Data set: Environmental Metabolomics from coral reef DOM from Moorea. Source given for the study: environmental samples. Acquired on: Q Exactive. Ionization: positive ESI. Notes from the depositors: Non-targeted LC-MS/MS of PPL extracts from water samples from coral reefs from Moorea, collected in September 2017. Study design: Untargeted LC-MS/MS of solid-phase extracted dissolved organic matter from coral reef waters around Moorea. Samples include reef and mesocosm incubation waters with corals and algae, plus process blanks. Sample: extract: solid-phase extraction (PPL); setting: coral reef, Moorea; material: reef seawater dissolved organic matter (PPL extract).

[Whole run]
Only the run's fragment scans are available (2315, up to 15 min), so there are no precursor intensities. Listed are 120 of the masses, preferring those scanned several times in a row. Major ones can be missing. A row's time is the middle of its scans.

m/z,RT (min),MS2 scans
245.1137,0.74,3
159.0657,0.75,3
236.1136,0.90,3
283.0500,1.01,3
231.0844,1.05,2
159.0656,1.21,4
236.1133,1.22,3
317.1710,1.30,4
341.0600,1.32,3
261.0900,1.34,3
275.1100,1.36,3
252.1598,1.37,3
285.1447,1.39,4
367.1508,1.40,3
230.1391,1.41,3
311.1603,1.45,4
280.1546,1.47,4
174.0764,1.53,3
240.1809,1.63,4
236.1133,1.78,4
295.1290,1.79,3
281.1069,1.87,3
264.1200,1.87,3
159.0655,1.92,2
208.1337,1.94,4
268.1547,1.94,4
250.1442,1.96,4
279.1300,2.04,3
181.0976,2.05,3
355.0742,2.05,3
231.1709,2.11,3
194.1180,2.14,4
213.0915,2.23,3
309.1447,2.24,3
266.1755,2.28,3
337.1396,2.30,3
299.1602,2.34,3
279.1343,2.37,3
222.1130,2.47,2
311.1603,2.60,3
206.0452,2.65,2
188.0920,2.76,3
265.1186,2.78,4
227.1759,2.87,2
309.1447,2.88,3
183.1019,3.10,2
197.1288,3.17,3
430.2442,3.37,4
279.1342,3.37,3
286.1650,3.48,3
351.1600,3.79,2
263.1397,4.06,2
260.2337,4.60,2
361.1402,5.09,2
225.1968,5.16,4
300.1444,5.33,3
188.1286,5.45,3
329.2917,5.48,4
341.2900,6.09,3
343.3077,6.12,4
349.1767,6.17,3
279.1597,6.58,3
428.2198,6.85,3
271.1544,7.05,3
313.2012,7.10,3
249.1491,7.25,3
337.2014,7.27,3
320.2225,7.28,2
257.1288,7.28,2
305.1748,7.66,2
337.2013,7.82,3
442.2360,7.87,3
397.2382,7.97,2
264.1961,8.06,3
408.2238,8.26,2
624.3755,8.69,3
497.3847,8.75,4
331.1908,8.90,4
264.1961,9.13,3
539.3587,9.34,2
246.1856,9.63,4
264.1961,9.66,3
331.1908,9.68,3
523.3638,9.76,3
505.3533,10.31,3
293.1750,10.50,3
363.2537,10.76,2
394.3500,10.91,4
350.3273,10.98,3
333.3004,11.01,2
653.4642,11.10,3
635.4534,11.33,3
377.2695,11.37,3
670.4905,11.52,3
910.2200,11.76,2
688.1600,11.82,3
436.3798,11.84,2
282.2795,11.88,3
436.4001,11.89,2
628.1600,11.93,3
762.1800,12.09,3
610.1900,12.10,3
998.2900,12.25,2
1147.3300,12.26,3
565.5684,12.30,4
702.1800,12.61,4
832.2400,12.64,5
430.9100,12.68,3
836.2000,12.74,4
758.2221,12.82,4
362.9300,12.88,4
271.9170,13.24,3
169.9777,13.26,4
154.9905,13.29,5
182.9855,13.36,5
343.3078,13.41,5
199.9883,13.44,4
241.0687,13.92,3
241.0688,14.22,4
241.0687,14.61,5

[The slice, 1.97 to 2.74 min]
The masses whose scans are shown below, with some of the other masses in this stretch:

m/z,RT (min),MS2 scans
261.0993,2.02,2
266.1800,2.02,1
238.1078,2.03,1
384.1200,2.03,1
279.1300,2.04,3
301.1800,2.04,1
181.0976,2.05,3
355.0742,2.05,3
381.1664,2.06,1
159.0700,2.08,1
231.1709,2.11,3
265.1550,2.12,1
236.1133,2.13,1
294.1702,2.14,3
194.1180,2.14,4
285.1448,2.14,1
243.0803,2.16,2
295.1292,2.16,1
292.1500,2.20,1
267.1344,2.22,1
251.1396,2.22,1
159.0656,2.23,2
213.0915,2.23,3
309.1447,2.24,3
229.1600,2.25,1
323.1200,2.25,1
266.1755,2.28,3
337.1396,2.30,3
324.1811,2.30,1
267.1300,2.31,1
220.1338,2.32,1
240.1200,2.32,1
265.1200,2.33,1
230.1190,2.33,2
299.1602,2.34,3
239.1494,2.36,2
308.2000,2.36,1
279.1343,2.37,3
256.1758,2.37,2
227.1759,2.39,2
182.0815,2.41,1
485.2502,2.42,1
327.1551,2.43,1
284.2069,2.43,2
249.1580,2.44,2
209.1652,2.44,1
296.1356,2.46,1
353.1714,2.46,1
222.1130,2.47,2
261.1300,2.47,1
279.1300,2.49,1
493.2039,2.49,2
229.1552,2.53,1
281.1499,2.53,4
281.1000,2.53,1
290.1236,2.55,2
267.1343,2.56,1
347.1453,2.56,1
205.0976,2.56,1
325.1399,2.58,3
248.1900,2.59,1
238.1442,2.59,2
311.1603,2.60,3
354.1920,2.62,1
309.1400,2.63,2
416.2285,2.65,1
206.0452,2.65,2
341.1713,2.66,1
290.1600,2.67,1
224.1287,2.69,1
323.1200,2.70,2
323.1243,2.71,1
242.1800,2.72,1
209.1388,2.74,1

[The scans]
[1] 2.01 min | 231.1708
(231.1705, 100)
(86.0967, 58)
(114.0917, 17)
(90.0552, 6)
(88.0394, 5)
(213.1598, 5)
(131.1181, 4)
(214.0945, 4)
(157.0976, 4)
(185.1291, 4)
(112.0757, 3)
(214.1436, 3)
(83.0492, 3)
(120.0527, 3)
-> Ion C11H23N2O3+, likely [M+H]+ of C11H22N2O3; structure open. (p = 0.83).
Peak assignments:
83.0492 C5H7O+
86.0967 C5H12N+
88.0394 C3H6NO2+
90.0552 C3H8NO2+
112.0757 C6H10NO+
114.0917 C6H12NO+
131.1181 C6H15N2O+
157.0976 C7H13N2O2+ (loss of C4H10O)
185.1291 C9H17N2O2+ (loss of C2H6O)
213.1598 C11H21N2O2+ (loss of H2O)
214.1436 C11H20NO3+ (loss of NH3)
231.1705 C11H23N2O3+ precursor

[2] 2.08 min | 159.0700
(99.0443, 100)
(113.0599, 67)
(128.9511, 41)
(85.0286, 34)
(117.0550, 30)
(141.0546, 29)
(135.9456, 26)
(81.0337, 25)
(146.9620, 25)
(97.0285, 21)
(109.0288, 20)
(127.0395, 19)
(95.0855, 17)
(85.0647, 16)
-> Reads as inorganic or metal-containing ion. This scan alone may not settle the call. (p = 0.78)

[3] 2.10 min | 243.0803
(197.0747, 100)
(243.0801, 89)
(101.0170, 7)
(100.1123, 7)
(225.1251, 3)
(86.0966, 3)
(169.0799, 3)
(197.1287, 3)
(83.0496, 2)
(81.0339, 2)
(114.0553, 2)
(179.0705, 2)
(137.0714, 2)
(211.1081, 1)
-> Ion C10H15N2O3S+, likely [M+H]+ of C10H14N2O3S; structure open. (p = 0.84).
Chance of each structure for C10H14N2O3S [M+H]+:
0.13 alpha-Dehydrobiotin, O=C(O)C=CCCC1SCC2NC(=O)NC21
0.87 not listed
Peak assignments:
101.0170 C3H5N2S+
197.0747 C9H13N2OS+ (loss of CH2O2)
243.0801 C10H15N2O3S+ precursor

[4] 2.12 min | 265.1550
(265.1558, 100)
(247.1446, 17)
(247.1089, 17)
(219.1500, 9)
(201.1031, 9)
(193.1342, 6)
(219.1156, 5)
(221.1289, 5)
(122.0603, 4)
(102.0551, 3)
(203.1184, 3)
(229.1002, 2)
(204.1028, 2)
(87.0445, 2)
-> Tentative composition C14H21N2O3+. (p = 0.89).
Peak assignments:
87.0445 C4H7O2+
102.0551 C4H8NO2+
122.0603 C7H8NO+
193.1342 C11H17N2O+ (loss of C3H4O2)
201.1031 C12H13N2O+
203.1184 C12H15N2O+ (loss of C2H6O2)
204.1028 C12H14NO2+ (loss of C2H7NO)
219.1500 C13H19N2O+ (loss of CH2O2)
221.1289 C12H17N2O2+ (loss of C2H4O)
247.1446 C14H19N2O2+ (loss of H2O)
265.1558 C14H21N2O3+ precursor

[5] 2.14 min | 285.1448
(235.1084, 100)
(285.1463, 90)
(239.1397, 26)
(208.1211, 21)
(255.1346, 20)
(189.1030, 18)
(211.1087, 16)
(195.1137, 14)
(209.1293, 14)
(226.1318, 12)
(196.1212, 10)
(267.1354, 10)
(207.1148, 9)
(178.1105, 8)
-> Ion C13H21N2O5+, likely [M+H]+ of C13H20N2O5; structure open. (p = 0.96).
Peak assignments:
189.1030 C11H13N2O+
195.1137 C10H15N2O2+ (loss of C3H6O3)
196.1212 C10H16N2O2+•
208.1211 C11H16N2O2+•
209.1293 C11H17N2O2+ (loss of C2H4O3)
211.1087 C10H15N2O3+ (loss of C3H6O2)
226.1318 C11H18N2O3+•
235.1084 C12H15N2O3+
239.1397 C12H19N2O3+ (loss of CH2O2)
255.1346 C12H19N2O4+ (loss of CH2O)
267.1354 C13H19N2O4+ (loss of H2O)
285.1463 C13H21N2O5+ precursor

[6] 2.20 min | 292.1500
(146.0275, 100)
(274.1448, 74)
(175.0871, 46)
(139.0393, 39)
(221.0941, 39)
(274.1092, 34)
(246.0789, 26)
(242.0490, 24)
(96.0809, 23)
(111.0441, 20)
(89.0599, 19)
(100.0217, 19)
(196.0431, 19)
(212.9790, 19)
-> By mass alone: 111.0441 C6H7O2+, 96.0809 C6H10N+, 89.0599 C4H9O2+. Commonly read as 89.0599 (polyethylene glycol unit), though other structures fit.

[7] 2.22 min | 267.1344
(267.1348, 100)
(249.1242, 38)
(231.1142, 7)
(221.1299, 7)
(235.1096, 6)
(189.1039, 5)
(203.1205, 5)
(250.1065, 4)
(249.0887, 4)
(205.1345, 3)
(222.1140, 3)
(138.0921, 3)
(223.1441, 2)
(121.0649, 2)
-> Ion C13H19N2O4+, likely [M+H]+ of C13H18N2O4; structure open. (p = 0.74).
Peak assignments:
121.0649 C8H9O+
138.0921 C8H12NO+
205.1345 C12H17N2O+ (loss of CH2O3)
221.1299 C12H17N2O2+ (loss of CH2O2)
223.1441 C12H19N2O2+ (loss of CO2)
231.1142 C13H15N2O2+ (loss of 2 H2O)
249.1242 C13H17N2O3+ (loss of H2O)
267.1348 C13H19N2O4+ precursor

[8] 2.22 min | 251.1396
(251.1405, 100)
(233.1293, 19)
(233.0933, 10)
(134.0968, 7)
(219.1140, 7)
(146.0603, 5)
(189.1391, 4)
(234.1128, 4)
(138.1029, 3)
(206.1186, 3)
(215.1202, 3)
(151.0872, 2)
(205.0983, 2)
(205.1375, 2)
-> Composition C13H19N2O3+; not identified further. (p = 0.95).
Peak assignments:
134.0968 C9H12N+
146.0603 C9H8NO+
151.0872 C8H11N2O+
189.1391 C12H17N2+ (loss of CH2O3)
205.0983 C11H13N2O2+ (loss of C2H6O)
206.1186 C12H16NO2+ (loss of CH3NO)
219.1140 C12H15N2O2+ (loss of CH4O)
233.1293 C13H17N2O2+ (loss of H2O)
234.1128 C13H16NO3+ (loss of NH3)
251.1405 C13H19N2O3+ precursor

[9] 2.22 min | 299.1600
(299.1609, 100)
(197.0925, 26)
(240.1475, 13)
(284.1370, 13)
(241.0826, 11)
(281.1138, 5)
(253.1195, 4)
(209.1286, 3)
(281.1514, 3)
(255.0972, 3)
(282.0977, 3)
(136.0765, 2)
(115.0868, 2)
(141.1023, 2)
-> Ion C14H23N2O5+, likely [M+H]+ of C14H22N2O5; structure open. (p = 0.70).
Peak assignments:
115.0868 C5H11N2O+
136.0765 C8H10NO+
141.1023 C7H13N2O+
197.0925 C9H13N2O3+
209.1286 C11H17N2O2+ (loss of C3H6O3)
240.1475 C12H20N2O3+•
241.0826 C10H13N2O5+ (loss of C4H10)
253.1195 C12H17N2O4+ (loss of C2H6O)
255.0972 C11H15N2O5+ (loss of C3H8)
284.1370 C13H20N2O5+•
299.1609 C14H23N2O5+ precursor

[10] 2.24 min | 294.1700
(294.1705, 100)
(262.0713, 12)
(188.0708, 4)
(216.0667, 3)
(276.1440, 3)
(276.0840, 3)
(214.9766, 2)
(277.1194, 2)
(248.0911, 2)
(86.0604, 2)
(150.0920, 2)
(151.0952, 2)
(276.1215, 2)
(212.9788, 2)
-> Composition C16H24NO4+; not identified further. This scan alone may not settle the call.

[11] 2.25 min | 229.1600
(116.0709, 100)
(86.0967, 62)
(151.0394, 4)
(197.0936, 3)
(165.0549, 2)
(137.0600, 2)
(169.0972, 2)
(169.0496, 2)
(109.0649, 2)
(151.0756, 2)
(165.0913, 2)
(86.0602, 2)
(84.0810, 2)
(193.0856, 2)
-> Unknown.

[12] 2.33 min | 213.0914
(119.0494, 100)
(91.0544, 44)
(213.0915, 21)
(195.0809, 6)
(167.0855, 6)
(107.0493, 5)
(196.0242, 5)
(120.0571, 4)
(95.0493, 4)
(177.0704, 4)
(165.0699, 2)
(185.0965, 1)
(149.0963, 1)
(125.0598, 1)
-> Composition C14H13O2+; not identified further. (p = 1.00).
Peak assignments:
91.0544 C7H7+
107.0493 C7H7O+
119.0494 C8H7O+ (loss of C6H6O)
167.0855 C13H11+ (loss of CH2O2)
195.0809 C14H11O+ (loss of H2O)
213.0915 C14H13O2+ precursor

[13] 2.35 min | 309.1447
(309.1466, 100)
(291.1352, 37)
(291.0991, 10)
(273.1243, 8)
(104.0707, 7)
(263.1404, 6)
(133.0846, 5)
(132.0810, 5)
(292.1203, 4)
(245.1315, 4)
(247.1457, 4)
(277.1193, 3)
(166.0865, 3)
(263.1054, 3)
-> Composition C15H21N2O5+; not identified further. (p = 0.99).
Peak assignments:
104.0707 C4H10NO2+
132.0810 C9H10N+
166.0865 C9H12NO2+
263.1404 C14H19N2O3+ (loss of CH2O2)
273.1243 C15H17N2O3+ (loss of 2 H2O)
277.1193 C14H17N2O4+ (loss of CH4O)
291.1352 C15H19N2O4+ (loss of H2O)
309.1466 C15H21N2O5+ precursor

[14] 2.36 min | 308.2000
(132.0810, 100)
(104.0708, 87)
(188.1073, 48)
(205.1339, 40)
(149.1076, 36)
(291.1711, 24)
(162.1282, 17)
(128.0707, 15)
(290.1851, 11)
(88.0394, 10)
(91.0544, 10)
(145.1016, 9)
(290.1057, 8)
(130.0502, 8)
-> By mass alone: 162.1282 C11H16N+, 145.1016 C11H13+, 132.0810 C9H10N+, 104.0708 C4H10NO2+, 91.0544 C7H7+, 88.0394 C3H6NO2+.

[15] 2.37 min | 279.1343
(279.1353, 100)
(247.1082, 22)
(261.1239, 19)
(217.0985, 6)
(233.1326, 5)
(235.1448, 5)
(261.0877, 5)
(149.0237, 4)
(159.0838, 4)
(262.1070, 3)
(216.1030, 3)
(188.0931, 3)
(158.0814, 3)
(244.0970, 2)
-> Composition C14H19N2O4+; not identified further. (p = 0.95).
Peak assignments:
149.0237 C8H5O3+
158.0814 C7H12NO3+
188.0931 C8H14NO4+ (loss of C6H5N)
216.1030 C13H14NO2+ (loss of CH5NO2)
217.0985 C12H13N2O2+ (loss of C2H6O2)
235.1448 C13H19N2O2+ (loss of CO2)
244.0970 C14H14NO3+ (loss of H2O + NH3)
247.1082 C13H15N2O3+ (loss of CH4O)
261.1239 C14H17N2O3+ (loss of H2O)
262.1070 C14H16NO4+ (loss of NH3)
279.1353 C14H19N2O4+ precursor

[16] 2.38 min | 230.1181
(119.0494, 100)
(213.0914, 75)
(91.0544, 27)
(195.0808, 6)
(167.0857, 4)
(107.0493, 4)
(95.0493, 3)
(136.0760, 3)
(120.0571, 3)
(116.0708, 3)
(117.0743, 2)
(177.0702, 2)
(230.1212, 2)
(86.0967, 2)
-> Composition C14H16NO2+; not identified further. This ion alone may not settle the call. (p = 0.96).
Peak assignments:
91.0544 C7H7+
119.0494 C8H7O+
167.0857 C13H11+ (loss of CH5NO2)
195.0808 C14H11O+ (loss of H2O + NH3)
213.0914 C14H13O2+ (loss of NH3)

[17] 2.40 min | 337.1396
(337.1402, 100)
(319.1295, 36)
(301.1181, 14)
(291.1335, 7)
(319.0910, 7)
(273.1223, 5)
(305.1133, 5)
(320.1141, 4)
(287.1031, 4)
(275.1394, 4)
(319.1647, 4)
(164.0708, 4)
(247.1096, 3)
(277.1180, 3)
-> Ion C16H21N2O6+, likely [M+H]+ of C16H20N2O6; structure open. (p = 0.77).
Peak assignments:
164.0708 C9H10NO2+
275.1394 C15H19N2O3+ (loss of CH2O3)
277.1180 C14H17N2O4+ (loss of C2H4O2)
287.1031 C15H15N2O4+
301.1181 C16H17N2O4+ (loss of 2 H2O)
305.1133 C15H17N2O5+ (loss of CH4O)
319.1295 C16H19N2O5+ (loss of H2O)
320.1141 C16H18NO6+ (loss of NH3)
337.1402 C16H21N2O6+ precursor

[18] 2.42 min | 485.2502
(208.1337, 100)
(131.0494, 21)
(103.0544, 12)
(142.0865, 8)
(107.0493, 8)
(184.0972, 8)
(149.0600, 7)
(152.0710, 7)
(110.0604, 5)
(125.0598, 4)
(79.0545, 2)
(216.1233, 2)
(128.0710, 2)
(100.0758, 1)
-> Formula candidates: C23H37N2O9+, score 0.76. Under C23H37N2O9+: assigned product ions: 208.1337 C12H18NO2+, 184.0972 C9H14NO3+, 152.0710 C8H10NO2+, 149.0600 C9H9O2+, 142.0865 C7H12NO2+, 131.0494 C9H7O+, 110.0604 C6H8NO+, 107.0493 C7H7O+, 103.0544 C8H7+.

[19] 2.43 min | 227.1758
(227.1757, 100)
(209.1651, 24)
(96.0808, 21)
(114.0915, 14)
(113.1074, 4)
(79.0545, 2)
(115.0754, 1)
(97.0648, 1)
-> Composition C12H23N2O2+; not identified further. (p = 0.99).
Peak assignments:
79.0545 C6H7+
96.0808 C6H10N+
113.1074 C6H13N2+
114.0915 C6H12NO+
115.0754 C6H11O2+
209.1651 C12H21N2O+ (loss of H2O)
227.1757 C12H23N2O2+ precursor

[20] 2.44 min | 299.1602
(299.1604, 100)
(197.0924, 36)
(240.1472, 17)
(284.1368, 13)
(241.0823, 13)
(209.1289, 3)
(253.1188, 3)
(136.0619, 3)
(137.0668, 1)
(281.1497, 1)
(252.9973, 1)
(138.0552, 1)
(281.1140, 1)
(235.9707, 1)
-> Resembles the [M+H]+ spectrum of Palythene (CC=CNC1=C(OC)C(=NCC(=O)O)CC(O)(CO)C1, m/z 285.1445); the precursor differs by +CH2. Ion C14H23N2O5+, neutral C14H22N2O5. Suggests one more CH2 (methylated form or homolog). The link is tentative.
Peak assignments:
138.0552 C7H8NO2+
197.0924 C9H13N2O3+
209.1289 C11H17N2O2+ (loss of C3H6O3)
240.1472 C12H20N2O3+•
241.0823 C10H13N2O5+ (loss of C4H10)
253.1188 C12H17N2O4+ (loss of C2H6O)
281.1497 C14H21N2O4+ (loss of H2O)
284.1368 C13H20N2O5+•
299.1604 C14H23N2O5+ precursor

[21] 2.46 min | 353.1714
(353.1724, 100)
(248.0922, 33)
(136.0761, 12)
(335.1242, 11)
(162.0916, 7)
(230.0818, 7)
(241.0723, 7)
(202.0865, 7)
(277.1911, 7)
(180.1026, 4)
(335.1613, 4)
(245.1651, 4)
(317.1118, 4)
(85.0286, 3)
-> Mass differences fit H2O to 335.1613. By mass alone: 136.0761 C8H10NO+, 85.0286 C4H5O2+. Commonly read as 136.0761 (tyrosine immonium), though other structures fit.

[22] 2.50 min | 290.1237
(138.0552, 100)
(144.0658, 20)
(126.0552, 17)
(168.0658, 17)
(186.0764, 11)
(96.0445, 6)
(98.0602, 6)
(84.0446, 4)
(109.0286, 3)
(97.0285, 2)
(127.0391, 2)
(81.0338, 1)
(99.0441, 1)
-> Composition C12H20NO7+; not identified further. (p = 1.00). Class: Organooxygen compounds.
Peak assignments:
96.0445 C5H6NO+
98.0602 C5H8NO+
126.0552 C6H8NO2+
138.0552 C7H8NO2+
144.0658 C6H10NO3+
168.0658 C8H10NO3+
186.0764 C8H12NO4+

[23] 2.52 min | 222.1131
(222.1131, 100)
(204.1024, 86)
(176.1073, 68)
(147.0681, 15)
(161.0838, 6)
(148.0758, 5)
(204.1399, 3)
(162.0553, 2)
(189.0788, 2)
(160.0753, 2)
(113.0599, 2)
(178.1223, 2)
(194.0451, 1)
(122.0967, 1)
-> Composition C12H16NO3+; not identified further. (p = 1.00).
Peak assignments:
147.0681 C9H9NO+•
148.0758 C9H10NO+ (loss of C3H6O2)
176.1073 C11H14NO+ (loss of CH2O2)
204.1024 C12H14NO2+ (loss of H2O)
222.1131 C12H16NO3+ precursor

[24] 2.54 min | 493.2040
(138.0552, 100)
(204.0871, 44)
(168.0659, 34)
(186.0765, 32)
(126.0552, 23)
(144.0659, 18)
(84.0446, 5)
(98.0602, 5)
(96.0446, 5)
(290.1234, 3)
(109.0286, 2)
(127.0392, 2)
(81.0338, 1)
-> Composition C20H33N2O12+; not identified further. (p = 1.00). Class: Organooxygen compounds.
Peak assignments:
84.0446 C4H6NO+
96.0446 C5H6NO+
98.0602 C5H8NO+
126.0552 C6H8NO2+
138.0552 C7H8NO2+
144.0659 C6H10NO3+
168.0659 C8H10NO3+
186.0765 C8H12NO4+
204.0871 C8H14NO5+

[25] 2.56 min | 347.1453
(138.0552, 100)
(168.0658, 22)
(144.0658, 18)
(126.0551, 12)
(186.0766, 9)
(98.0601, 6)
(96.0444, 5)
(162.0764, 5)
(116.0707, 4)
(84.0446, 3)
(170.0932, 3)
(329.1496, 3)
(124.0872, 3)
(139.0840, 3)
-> Tentatively (NAM)-A, CC(=O)NC1C(O)OC(CO)C(O)C1OC(C)C(=O)NC(C)C(=O)O (C14H24N2O9, [M+H-H2O]+). (p = 0.51). Class: Organooxygen compounds.
Chance of each structure for C14H24N2O9 [M+H-H2O]+:
0.51 (NAM)-A, CC(=O)NC1C(O)OC(CO)C(O)C1OC(C)C(=O)NC(C)C(=O)O
0.49 not listed
Peak assignments:
96.0444 C5H6NO+
98.0601 C5H8NO+
126.0551 C6H8NO2+
138.0552 C7H8NO2+
144.0658 C6H10NO3+
162.0764 C6H12NO4+
168.0658 C8H10NO3+
186.0766 C8H12NO4+

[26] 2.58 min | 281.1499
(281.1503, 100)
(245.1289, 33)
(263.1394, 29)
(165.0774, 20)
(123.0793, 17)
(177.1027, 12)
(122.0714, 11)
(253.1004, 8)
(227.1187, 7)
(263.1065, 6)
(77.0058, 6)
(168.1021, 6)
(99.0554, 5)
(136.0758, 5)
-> Composition C14H21N2O4+; not identified further. (p = 1.00).
Peak assignments:
99.0554 C4H7N2O+
136.0758 C8H10NO+
168.1021 C9H14NO2+
177.1027 C10H13N2O+
227.1187 C14H15N2O+ (loss of 3 H2O)
245.1289 C14H17N2O2+ (loss of 2 H2O)
263.1394 C14H19N2O3+ (loss of H2O)
281.1503 C14H21N2O4+ precursor

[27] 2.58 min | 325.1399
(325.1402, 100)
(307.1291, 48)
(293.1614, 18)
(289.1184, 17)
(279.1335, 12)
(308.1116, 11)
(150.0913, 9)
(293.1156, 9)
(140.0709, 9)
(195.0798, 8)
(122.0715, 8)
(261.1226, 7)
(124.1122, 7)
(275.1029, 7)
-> Composition C15H21N2O6+; not identified further. (p = 0.99).
Peak assignments:
124.1122 C8H14N+
140.0709 C7H10NO2+
150.0913 C9H12NO+
275.1029 C14H15N2O4+
279.1335 C14H19N2O4+ (loss of CH2O2)
289.1184 C15H17N2O4+ (loss of 2 H2O)
307.1291 C15H19N2O5+ (loss of H2O)
325.1402 C15H21N2O6+ precursor

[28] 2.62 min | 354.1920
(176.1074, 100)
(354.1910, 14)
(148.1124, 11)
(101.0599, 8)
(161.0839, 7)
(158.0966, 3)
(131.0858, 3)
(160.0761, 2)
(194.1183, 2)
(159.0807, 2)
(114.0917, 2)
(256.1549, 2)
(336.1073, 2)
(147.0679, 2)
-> Tentative composition C18H28NO6+. (p = 0.57).
Peak assignments:
101.0599 C5H9O2+
148.1124 C10H14N+
176.1074 C11H14NO+
354.1910 C18H28NO6+ precursor

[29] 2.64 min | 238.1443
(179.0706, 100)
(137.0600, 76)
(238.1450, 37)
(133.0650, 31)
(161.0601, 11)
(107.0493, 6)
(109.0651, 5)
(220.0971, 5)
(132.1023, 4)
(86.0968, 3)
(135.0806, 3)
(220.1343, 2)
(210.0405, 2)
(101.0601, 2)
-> Composition C13H20NO3+; not identified further. (p = 1.00). Class: Carboxylic acids and derivatives.
Peak assignments:
107.0493 C7H7O+
109.0651 C7H9O+
133.0650 C9H9O+
137.0600 C8H9O2+
161.0601 C10H9O2+
179.0706 C10H11O3+ (loss of C3H9N)
238.1450 C13H20NO3+ precursor

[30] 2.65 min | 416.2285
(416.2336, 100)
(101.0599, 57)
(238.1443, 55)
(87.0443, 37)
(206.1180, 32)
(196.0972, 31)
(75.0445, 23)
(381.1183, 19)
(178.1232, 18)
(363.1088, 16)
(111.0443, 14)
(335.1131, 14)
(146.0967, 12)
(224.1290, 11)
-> Formula candidates: C20H34NO8+, score 0.53. Under C20H34NO8+: assigned ions: 238.1443 C13H20NO3+, 224.1290 C12H18NO3+, 206.1180 C12H16NO2+, 196.0972 C10H14NO3+, 178.1232 C11H16NO+, 111.0443 C6H7O2+, 101.0599 C5H9O2+, 87.0443 C4H7O2+, 75.0445 C3H7O2+.

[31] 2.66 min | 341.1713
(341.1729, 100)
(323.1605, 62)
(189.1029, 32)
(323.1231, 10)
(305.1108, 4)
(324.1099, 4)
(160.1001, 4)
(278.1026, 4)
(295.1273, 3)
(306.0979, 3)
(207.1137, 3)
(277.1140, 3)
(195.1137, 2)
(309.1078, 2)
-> Mass differences fit H2O to 323.1605. Formula candidates: C16H25N2O6+, score 0.94. If right, neutral C16H24N2O6, [M+H]+. Under C16H25N2O6+: fragment formulas: 323.1605 C16H23N2O5+, 278.1026 C14H16NO5+, 207.1137 C11H15N2O2+, 189.1029 C11H13N2O+.

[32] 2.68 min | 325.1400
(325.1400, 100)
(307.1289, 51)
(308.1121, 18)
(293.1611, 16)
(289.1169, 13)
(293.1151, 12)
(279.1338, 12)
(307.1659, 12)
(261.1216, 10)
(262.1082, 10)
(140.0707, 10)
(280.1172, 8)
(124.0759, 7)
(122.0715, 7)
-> Composition C15H21N2O6+; not identified further. (p = 0.99).
Peak assignments:
124.0759 C7H10NO+
140.0707 C7H10NO2+
262.1082 C14H16NO4+ (loss of CH5NO2)
279.1338 C14H19N2O4+ (loss of CH2O2)
307.1289 C15H19N2O5+ (loss of H2O)
325.1400 C15H21N2O6+ precursor

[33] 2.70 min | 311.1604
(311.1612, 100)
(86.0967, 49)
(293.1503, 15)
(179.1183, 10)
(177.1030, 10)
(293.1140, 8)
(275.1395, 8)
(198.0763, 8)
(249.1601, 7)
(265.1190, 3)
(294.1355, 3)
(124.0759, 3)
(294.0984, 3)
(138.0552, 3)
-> Ion C15H23N2O5+, likely [M+H]+ of C15H22N2O5; structure open. (p = 0.85). Class: Carboxylic acids and derivatives.
Peak assignments:
86.0967 C5H12N+
124.0759 C7H10NO+
138.0552 C7H8NO2+
177.1030 C10H13N2O+
179.1183 C10H15N2O+
198.0763 C9H12NO4+
249.1601 C14H21N2O2+ (loss of CH2O3)
265.1190 C13H17N2O4+ (loss of C2H6O)
275.1395 C15H19N2O3+ (loss of 2 H2O)
293.1503 C15H21N2O4+ (loss of H2O)
311.1612 C15H23N2O5+ precursor

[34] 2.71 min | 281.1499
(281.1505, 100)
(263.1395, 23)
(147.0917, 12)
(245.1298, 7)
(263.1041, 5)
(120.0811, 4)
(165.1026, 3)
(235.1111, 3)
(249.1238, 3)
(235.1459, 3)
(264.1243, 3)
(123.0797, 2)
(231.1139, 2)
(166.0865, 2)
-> Composition C14H21N2O4+; not identified further. (p = 0.99).
Peak assignments:
120.0811 C8H10N+
123.0797 C8H11O+
147.0917 C9H11N2+
165.1026 C9H13N2O+
166.0865 C9H12NO2+
231.1139 C13H15N2O2+
245.1298 C14H17N2O2+ (loss of 2 H2O)
249.1238 C13H17N2O3+ (loss of CH4O)
263.1395 C14H19N2O3+ (loss of H2O)
264.1243 C14H18NO4+ (loss of NH3)
281.1505 C14H21N2O4+ precursor

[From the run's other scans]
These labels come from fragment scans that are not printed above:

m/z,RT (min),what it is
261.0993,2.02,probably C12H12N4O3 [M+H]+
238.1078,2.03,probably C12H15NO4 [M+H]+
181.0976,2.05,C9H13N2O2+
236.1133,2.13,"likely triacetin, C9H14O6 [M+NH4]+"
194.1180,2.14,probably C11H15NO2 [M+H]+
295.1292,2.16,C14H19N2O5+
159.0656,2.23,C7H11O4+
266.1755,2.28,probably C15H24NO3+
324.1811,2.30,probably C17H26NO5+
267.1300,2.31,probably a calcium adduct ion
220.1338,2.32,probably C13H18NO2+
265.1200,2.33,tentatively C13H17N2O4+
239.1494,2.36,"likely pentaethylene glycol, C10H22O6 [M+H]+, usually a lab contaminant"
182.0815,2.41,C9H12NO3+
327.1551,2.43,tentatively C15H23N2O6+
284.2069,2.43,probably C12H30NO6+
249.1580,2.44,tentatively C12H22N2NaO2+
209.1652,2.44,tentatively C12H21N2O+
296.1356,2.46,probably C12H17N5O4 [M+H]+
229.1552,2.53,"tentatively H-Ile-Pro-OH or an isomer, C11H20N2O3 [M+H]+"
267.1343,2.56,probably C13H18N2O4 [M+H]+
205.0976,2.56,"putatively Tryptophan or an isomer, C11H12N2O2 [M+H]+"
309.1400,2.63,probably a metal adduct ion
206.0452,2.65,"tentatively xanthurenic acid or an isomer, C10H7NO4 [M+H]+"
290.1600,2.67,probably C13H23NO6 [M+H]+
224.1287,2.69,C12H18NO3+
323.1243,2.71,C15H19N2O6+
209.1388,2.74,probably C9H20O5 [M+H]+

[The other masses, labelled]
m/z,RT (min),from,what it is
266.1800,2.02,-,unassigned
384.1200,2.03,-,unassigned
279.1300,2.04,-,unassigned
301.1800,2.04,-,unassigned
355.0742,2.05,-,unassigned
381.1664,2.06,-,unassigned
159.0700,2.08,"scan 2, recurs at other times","probably an inorganic or metal-containing ion (perhaps background, or a peak's tail)"
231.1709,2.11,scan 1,probably C11H22N2O3 [M+H]+
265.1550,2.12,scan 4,tentatively C14H21N2O3+
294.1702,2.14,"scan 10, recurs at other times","probably C16H24NO4+ (perhaps background, or a peak's tail)"
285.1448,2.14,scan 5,probably C13H20N2O5 [M+H]+
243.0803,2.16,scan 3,probably C10H14N2O3S [M+H]+
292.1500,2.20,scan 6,unassigned
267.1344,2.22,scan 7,probably C13H18N2O4 [M+H]+
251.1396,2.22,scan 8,C13H19N2O3+
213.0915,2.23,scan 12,C14H13O2+
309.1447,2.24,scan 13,C15H21N2O5+
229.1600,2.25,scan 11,unassigned
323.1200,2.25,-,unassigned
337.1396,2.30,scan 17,probably C16H20N2O6 [M+H]+
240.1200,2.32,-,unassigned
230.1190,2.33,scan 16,probably C14H16NO2+
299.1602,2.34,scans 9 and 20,probably C14H22N2O5 [M+H]+
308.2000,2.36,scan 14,unassigned
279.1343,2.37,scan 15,C14H19N2O4+
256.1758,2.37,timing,"probably [M+NH4]+ of the molecule that gives 239.1494 (likely pentaethylene glycol), usually a lab contaminant"
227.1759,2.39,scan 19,C12H23N2O2+
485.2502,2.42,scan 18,unassigned
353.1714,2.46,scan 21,unassigned
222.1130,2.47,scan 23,C12H16NO3+
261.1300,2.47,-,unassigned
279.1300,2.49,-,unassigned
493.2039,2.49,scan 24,C20H33N2O12+
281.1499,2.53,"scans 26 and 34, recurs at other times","C14H21N2O4+ (perhaps background, or a peak's tail)"
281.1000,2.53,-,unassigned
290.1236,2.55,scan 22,C12H20NO7+
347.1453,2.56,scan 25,"tentatively (NAM)-A, C14H24N2O9 [M+H-H2O]+"
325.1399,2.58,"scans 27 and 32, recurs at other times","C15H21N2O6+ (perhaps background, or a peak's tail)"
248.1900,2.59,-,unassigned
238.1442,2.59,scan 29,C13H20NO3+
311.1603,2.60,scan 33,probably C15H22N2O5 [M+H]+
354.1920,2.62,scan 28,tentatively C18H28NO6+
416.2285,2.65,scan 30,unassigned
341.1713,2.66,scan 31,unassigned
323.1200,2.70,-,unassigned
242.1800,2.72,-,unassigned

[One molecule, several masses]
- At 2.36 min, 2 masses probably come from one molecule, likely pentaethylene glycol (C10H22O6), usually a lab contaminant: 239.1494 [M+H]+ and 256.1758 [M+NH4]+.